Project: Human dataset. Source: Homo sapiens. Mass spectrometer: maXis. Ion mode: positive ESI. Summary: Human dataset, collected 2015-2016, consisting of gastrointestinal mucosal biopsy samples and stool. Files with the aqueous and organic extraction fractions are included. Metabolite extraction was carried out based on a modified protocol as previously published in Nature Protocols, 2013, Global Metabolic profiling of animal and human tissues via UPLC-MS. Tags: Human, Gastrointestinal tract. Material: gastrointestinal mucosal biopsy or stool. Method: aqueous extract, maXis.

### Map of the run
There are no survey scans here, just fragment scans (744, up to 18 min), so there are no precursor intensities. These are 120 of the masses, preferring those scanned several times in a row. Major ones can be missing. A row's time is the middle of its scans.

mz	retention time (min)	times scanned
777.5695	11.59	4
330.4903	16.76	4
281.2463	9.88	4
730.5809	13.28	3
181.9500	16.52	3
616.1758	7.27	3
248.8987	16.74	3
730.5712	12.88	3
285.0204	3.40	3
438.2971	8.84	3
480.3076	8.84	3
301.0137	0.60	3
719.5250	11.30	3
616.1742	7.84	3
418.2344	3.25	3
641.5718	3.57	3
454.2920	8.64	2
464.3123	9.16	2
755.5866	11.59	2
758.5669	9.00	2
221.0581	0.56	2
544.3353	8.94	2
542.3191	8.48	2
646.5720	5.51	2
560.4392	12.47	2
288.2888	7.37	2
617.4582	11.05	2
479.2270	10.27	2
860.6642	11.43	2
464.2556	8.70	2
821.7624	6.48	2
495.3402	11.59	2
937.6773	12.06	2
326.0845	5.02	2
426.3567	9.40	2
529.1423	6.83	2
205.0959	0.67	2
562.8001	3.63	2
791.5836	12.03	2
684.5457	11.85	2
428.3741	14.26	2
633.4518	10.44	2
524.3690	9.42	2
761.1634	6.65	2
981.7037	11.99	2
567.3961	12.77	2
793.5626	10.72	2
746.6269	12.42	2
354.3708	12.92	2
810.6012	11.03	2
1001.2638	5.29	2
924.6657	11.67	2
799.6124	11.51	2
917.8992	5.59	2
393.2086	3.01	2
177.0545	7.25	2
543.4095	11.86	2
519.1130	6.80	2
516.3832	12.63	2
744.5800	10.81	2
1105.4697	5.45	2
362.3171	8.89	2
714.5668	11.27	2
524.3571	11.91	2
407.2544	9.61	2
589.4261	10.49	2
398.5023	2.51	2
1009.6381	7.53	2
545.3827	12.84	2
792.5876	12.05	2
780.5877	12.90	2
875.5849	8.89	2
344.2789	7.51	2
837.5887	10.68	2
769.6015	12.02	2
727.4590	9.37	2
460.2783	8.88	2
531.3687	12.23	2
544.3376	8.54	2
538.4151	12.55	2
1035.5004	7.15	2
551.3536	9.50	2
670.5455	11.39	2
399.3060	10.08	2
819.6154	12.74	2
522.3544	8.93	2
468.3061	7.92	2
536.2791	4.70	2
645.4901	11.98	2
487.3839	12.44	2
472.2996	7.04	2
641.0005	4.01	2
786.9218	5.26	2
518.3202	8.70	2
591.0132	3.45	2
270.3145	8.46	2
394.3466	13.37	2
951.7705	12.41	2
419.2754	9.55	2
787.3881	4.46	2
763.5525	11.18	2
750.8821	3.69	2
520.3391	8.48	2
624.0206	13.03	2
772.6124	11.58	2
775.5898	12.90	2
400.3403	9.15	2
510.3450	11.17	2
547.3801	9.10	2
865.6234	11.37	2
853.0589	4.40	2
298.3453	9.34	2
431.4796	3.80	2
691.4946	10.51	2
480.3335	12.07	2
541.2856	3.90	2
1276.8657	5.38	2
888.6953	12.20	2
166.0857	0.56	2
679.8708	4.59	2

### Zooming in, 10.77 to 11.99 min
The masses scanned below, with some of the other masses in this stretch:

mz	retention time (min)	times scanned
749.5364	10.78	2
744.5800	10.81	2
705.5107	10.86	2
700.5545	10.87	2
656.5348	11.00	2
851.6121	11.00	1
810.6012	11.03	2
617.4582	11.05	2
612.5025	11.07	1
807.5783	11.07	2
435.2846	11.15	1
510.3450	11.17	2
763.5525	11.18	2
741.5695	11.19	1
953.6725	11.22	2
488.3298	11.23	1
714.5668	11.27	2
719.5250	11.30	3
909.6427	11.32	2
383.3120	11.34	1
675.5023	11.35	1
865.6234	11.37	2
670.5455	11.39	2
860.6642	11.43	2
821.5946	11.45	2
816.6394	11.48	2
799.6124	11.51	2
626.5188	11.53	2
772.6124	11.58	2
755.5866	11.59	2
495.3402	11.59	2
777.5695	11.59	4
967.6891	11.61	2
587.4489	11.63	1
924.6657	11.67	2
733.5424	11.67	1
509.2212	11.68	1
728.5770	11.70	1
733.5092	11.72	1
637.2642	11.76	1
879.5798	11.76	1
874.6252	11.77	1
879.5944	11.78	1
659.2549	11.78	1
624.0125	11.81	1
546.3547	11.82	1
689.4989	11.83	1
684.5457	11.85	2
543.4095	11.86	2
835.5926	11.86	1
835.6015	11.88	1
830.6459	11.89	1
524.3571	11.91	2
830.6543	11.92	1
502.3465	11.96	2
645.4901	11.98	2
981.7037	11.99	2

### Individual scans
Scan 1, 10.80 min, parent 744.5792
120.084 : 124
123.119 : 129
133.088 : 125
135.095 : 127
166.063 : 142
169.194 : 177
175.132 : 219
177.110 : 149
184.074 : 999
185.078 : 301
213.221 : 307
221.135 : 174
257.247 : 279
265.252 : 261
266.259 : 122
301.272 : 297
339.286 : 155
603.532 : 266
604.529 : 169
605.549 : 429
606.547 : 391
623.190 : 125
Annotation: Fragments with one fitting formula: 169.194 C12H25+. Formula: undetermined. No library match.

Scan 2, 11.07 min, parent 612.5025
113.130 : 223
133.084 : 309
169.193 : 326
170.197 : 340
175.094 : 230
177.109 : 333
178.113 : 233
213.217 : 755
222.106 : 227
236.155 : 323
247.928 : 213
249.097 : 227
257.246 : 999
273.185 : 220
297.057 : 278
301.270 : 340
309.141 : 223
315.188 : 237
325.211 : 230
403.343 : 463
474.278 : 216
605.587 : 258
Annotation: Tentative composition C32H70NO9+. This spectrum alone may not be enough to confirm it. Much of the strong signal is not assigned to this ion.

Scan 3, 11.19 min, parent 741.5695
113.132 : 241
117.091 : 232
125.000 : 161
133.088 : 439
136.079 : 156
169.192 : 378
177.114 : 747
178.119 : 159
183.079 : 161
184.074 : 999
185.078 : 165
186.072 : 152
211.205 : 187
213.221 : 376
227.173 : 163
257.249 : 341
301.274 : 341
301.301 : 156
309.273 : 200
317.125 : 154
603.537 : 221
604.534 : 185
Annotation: Fragments with one fitting formula: 113.132 C8H17+. Formula: undetermined. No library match.

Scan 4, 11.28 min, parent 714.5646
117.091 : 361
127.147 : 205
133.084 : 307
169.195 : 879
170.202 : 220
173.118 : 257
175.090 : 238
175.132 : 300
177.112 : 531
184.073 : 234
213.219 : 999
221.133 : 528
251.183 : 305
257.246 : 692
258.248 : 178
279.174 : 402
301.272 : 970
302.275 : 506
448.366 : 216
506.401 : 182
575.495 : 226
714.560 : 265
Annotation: Fragments with one fitting formula: 169.195 C12H25+, 127.147 C9H19+. Formula: undetermined. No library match.

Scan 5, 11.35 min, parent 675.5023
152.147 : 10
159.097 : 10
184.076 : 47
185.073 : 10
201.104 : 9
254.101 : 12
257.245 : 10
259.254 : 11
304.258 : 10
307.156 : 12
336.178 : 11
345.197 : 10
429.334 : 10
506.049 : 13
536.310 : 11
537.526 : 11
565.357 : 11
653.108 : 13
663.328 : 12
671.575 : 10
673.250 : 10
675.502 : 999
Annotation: Formula: undetermined. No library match.

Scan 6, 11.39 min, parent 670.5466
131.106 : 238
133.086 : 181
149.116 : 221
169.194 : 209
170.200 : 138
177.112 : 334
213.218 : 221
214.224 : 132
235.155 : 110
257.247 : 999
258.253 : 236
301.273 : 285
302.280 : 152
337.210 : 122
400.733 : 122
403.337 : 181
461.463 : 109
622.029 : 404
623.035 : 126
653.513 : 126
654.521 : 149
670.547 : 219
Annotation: Tentative composition C35H76NO10+. This spectrum alone may not be enough to confirm it. Confidence 0.67.

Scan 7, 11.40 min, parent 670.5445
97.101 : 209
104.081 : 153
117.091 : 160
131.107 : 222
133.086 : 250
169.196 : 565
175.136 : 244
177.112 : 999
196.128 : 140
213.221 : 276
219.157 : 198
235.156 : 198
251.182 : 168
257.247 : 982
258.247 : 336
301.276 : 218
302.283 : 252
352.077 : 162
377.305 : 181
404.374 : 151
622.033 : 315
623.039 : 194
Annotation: Fragments with one fitting formula: 169.196 C12H25+, 104.081 C3H10N3O+, 97.101 C7H13+. Formula: undetermined. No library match.

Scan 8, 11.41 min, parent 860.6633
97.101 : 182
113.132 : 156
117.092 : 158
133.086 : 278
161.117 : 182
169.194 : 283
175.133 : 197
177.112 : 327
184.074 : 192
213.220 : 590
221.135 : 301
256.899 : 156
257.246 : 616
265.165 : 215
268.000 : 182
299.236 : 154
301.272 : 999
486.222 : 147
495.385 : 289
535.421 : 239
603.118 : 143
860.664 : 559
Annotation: Fragments with one fitting formula: 169.194 C12H25+, 117.092 C6H13O2+, 113.132 C8H17+, 97.101 C7H13+. Formula: undetermined. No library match.

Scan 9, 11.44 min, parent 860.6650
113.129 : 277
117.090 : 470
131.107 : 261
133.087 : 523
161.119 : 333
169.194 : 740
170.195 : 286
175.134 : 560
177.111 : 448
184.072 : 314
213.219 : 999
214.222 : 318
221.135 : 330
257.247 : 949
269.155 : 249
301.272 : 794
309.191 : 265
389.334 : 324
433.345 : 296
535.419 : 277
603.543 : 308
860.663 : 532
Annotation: Fragments with one fitting formula: 169.194 C12H25+. Formula: undetermined. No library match.

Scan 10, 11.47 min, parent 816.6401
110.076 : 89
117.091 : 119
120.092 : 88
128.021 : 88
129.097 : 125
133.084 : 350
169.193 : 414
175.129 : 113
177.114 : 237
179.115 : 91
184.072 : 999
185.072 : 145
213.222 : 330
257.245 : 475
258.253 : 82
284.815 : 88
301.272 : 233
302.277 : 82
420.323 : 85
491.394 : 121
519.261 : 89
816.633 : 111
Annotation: Tentatively the lipid PC 38:1 (C46H90NO8P, [M+H]+). A better scan would help confirm this. Confidence 0.66.

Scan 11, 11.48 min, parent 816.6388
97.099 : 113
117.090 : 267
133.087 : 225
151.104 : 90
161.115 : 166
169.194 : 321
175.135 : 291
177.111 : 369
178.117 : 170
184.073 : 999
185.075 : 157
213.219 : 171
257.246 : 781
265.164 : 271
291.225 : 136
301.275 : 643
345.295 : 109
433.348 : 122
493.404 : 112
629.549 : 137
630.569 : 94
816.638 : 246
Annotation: Tentatively the lipid PC 38:1 (C46H90NO8P, [M+H]+). A better scan would help confirm this. Confidence 0.60.

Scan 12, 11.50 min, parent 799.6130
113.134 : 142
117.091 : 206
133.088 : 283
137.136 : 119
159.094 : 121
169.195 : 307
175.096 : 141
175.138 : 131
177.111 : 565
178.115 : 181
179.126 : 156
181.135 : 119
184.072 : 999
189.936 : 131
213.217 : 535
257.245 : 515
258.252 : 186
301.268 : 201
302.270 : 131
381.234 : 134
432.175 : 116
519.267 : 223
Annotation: Fragments with one fitting formula: 169.195 C12H25+, 113.134 C8H17+. Formula: undetermined. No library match.

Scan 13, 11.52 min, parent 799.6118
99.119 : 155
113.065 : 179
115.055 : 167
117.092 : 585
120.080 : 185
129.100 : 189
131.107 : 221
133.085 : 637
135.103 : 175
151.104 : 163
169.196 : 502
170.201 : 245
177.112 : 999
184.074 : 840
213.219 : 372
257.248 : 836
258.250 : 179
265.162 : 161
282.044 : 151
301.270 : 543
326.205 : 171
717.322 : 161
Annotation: Fragments with one fitting formula: 169.196 C12H25+, 117.092 C6H13O2+, 115.055 C9H7+. Formula: undetermined. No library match.

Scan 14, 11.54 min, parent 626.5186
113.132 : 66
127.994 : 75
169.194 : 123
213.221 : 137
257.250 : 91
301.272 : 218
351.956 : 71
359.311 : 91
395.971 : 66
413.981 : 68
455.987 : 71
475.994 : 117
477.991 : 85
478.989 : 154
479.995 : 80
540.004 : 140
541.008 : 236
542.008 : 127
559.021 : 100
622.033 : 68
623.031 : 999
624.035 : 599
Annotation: Fragments with one fitting formula: 169.194 C12H25+, 113.132 C8H17+. Formula: undetermined. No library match.

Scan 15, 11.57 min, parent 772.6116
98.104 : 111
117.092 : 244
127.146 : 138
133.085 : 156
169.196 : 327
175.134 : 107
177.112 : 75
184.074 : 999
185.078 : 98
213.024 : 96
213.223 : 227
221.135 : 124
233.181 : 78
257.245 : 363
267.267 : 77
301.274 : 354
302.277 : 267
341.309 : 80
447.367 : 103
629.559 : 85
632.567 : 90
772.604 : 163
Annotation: Fragments with one fitting formula: 169.196 C12H25+, 117.092 C6H13O2+. Formula: undetermined. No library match.

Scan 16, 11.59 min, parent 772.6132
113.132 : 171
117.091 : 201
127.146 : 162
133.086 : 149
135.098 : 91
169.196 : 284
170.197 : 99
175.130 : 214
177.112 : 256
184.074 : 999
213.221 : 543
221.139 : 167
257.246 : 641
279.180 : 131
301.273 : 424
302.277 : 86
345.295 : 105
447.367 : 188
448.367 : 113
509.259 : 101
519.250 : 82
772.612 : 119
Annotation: Fragments with one fitting formula: 169.196 C12H25+, 113.132 C8H17+. Formula: undetermined. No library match.

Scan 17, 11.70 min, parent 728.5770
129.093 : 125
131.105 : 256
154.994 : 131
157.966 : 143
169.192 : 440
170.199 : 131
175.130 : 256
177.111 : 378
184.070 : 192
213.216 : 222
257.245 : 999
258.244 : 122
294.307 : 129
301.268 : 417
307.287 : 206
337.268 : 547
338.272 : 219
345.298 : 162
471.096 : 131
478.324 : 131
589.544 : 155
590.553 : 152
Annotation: Tentative composition C41H80N2O6P+. What was isolated is the M+1 isotope of that ion.

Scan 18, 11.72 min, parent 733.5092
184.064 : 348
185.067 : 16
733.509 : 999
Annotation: Tentative composition C41H75NaO7P+. Another ion of the same compound would help confirm this. Confidence 0.54.

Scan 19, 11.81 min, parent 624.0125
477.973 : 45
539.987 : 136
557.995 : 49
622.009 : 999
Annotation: Reads as inorganic or metal-containing ion. Confidence 0.80.

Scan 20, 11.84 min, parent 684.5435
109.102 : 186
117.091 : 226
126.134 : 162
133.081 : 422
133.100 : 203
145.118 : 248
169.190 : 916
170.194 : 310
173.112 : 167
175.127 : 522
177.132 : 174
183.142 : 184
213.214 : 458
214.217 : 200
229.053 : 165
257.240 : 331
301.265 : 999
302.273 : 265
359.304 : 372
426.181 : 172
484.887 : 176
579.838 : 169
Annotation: Fragments with one fitting formula: 109.102 C8H13+. Formula: undetermined. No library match.

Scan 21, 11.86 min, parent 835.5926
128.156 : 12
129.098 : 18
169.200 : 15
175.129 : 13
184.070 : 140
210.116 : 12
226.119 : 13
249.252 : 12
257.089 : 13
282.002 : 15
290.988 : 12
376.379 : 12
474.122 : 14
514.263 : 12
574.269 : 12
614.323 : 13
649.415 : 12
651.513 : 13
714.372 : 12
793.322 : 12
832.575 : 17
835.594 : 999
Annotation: Tentative composition C47H84N2O8P+.

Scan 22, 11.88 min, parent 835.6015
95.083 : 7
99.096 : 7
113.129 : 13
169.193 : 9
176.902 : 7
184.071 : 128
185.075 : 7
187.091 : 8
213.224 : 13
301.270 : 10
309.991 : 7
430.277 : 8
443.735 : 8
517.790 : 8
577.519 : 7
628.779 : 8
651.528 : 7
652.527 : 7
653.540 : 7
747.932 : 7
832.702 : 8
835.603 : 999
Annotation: Tentative composition C47H84N2O8P+. A better scan would help confirm this.

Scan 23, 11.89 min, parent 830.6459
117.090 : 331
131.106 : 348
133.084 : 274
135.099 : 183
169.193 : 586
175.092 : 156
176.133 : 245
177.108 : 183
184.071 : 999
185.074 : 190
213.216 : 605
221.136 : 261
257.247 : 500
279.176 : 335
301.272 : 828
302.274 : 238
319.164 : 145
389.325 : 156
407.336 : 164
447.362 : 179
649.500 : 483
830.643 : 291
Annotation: Formula: undetermined. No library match.

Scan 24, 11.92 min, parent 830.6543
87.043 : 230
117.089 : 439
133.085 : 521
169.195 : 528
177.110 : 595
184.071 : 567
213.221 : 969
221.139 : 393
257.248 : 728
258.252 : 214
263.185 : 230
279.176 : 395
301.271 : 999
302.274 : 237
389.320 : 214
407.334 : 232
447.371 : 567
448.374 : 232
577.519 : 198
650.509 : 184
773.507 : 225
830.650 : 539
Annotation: Fragments with one fitting formula: 169.195 C12H25+, 87.043 C4H7O2+. Formula: undetermined. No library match.

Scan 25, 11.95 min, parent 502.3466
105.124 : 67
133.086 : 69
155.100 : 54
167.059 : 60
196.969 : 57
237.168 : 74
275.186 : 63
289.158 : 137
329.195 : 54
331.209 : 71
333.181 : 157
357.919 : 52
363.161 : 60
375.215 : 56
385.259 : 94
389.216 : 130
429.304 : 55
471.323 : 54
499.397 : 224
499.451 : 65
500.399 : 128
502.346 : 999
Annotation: Formula: undetermined. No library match.

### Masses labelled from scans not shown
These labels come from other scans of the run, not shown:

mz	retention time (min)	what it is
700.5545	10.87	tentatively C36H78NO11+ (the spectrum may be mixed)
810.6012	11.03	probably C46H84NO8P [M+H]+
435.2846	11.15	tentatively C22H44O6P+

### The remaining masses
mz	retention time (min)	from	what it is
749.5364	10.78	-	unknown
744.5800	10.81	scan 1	unknown
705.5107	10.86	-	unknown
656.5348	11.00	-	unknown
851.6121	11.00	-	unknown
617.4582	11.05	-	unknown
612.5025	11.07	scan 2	tentatively C32H70NO9+ (the spectrum may be mixed)
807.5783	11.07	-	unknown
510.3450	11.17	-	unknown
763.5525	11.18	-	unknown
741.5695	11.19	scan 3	unknown
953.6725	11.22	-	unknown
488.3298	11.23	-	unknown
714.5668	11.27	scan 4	unknown
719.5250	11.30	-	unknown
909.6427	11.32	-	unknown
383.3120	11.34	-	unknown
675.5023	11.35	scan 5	unknown
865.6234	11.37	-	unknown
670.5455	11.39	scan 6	tentatively C35H76NO10+
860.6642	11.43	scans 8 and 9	unknown
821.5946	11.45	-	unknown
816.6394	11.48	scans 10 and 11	tentatively PC 38:1, C46H90NO8P [M+H]+
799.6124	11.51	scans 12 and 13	unknown
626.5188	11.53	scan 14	unknown
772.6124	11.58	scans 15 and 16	unknown
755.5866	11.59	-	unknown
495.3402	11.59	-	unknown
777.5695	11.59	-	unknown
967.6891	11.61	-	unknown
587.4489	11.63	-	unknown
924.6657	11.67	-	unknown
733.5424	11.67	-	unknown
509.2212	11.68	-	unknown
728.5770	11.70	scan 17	perhaps an isotope peak of C41H80N2O6P+
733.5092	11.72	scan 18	tentatively C41H75NaO7P+
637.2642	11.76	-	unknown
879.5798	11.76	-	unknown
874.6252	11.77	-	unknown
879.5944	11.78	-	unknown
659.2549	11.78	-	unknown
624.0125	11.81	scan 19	probably an inorganic or metal-containing ion
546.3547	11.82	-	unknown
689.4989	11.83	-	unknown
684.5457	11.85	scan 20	unknown
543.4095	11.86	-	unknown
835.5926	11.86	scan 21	tentatively C47H84N2O8P+
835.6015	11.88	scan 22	tentatively C47H84N2O8P+
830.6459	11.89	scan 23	unknown
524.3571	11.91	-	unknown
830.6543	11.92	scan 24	unknown
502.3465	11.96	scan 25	unknown
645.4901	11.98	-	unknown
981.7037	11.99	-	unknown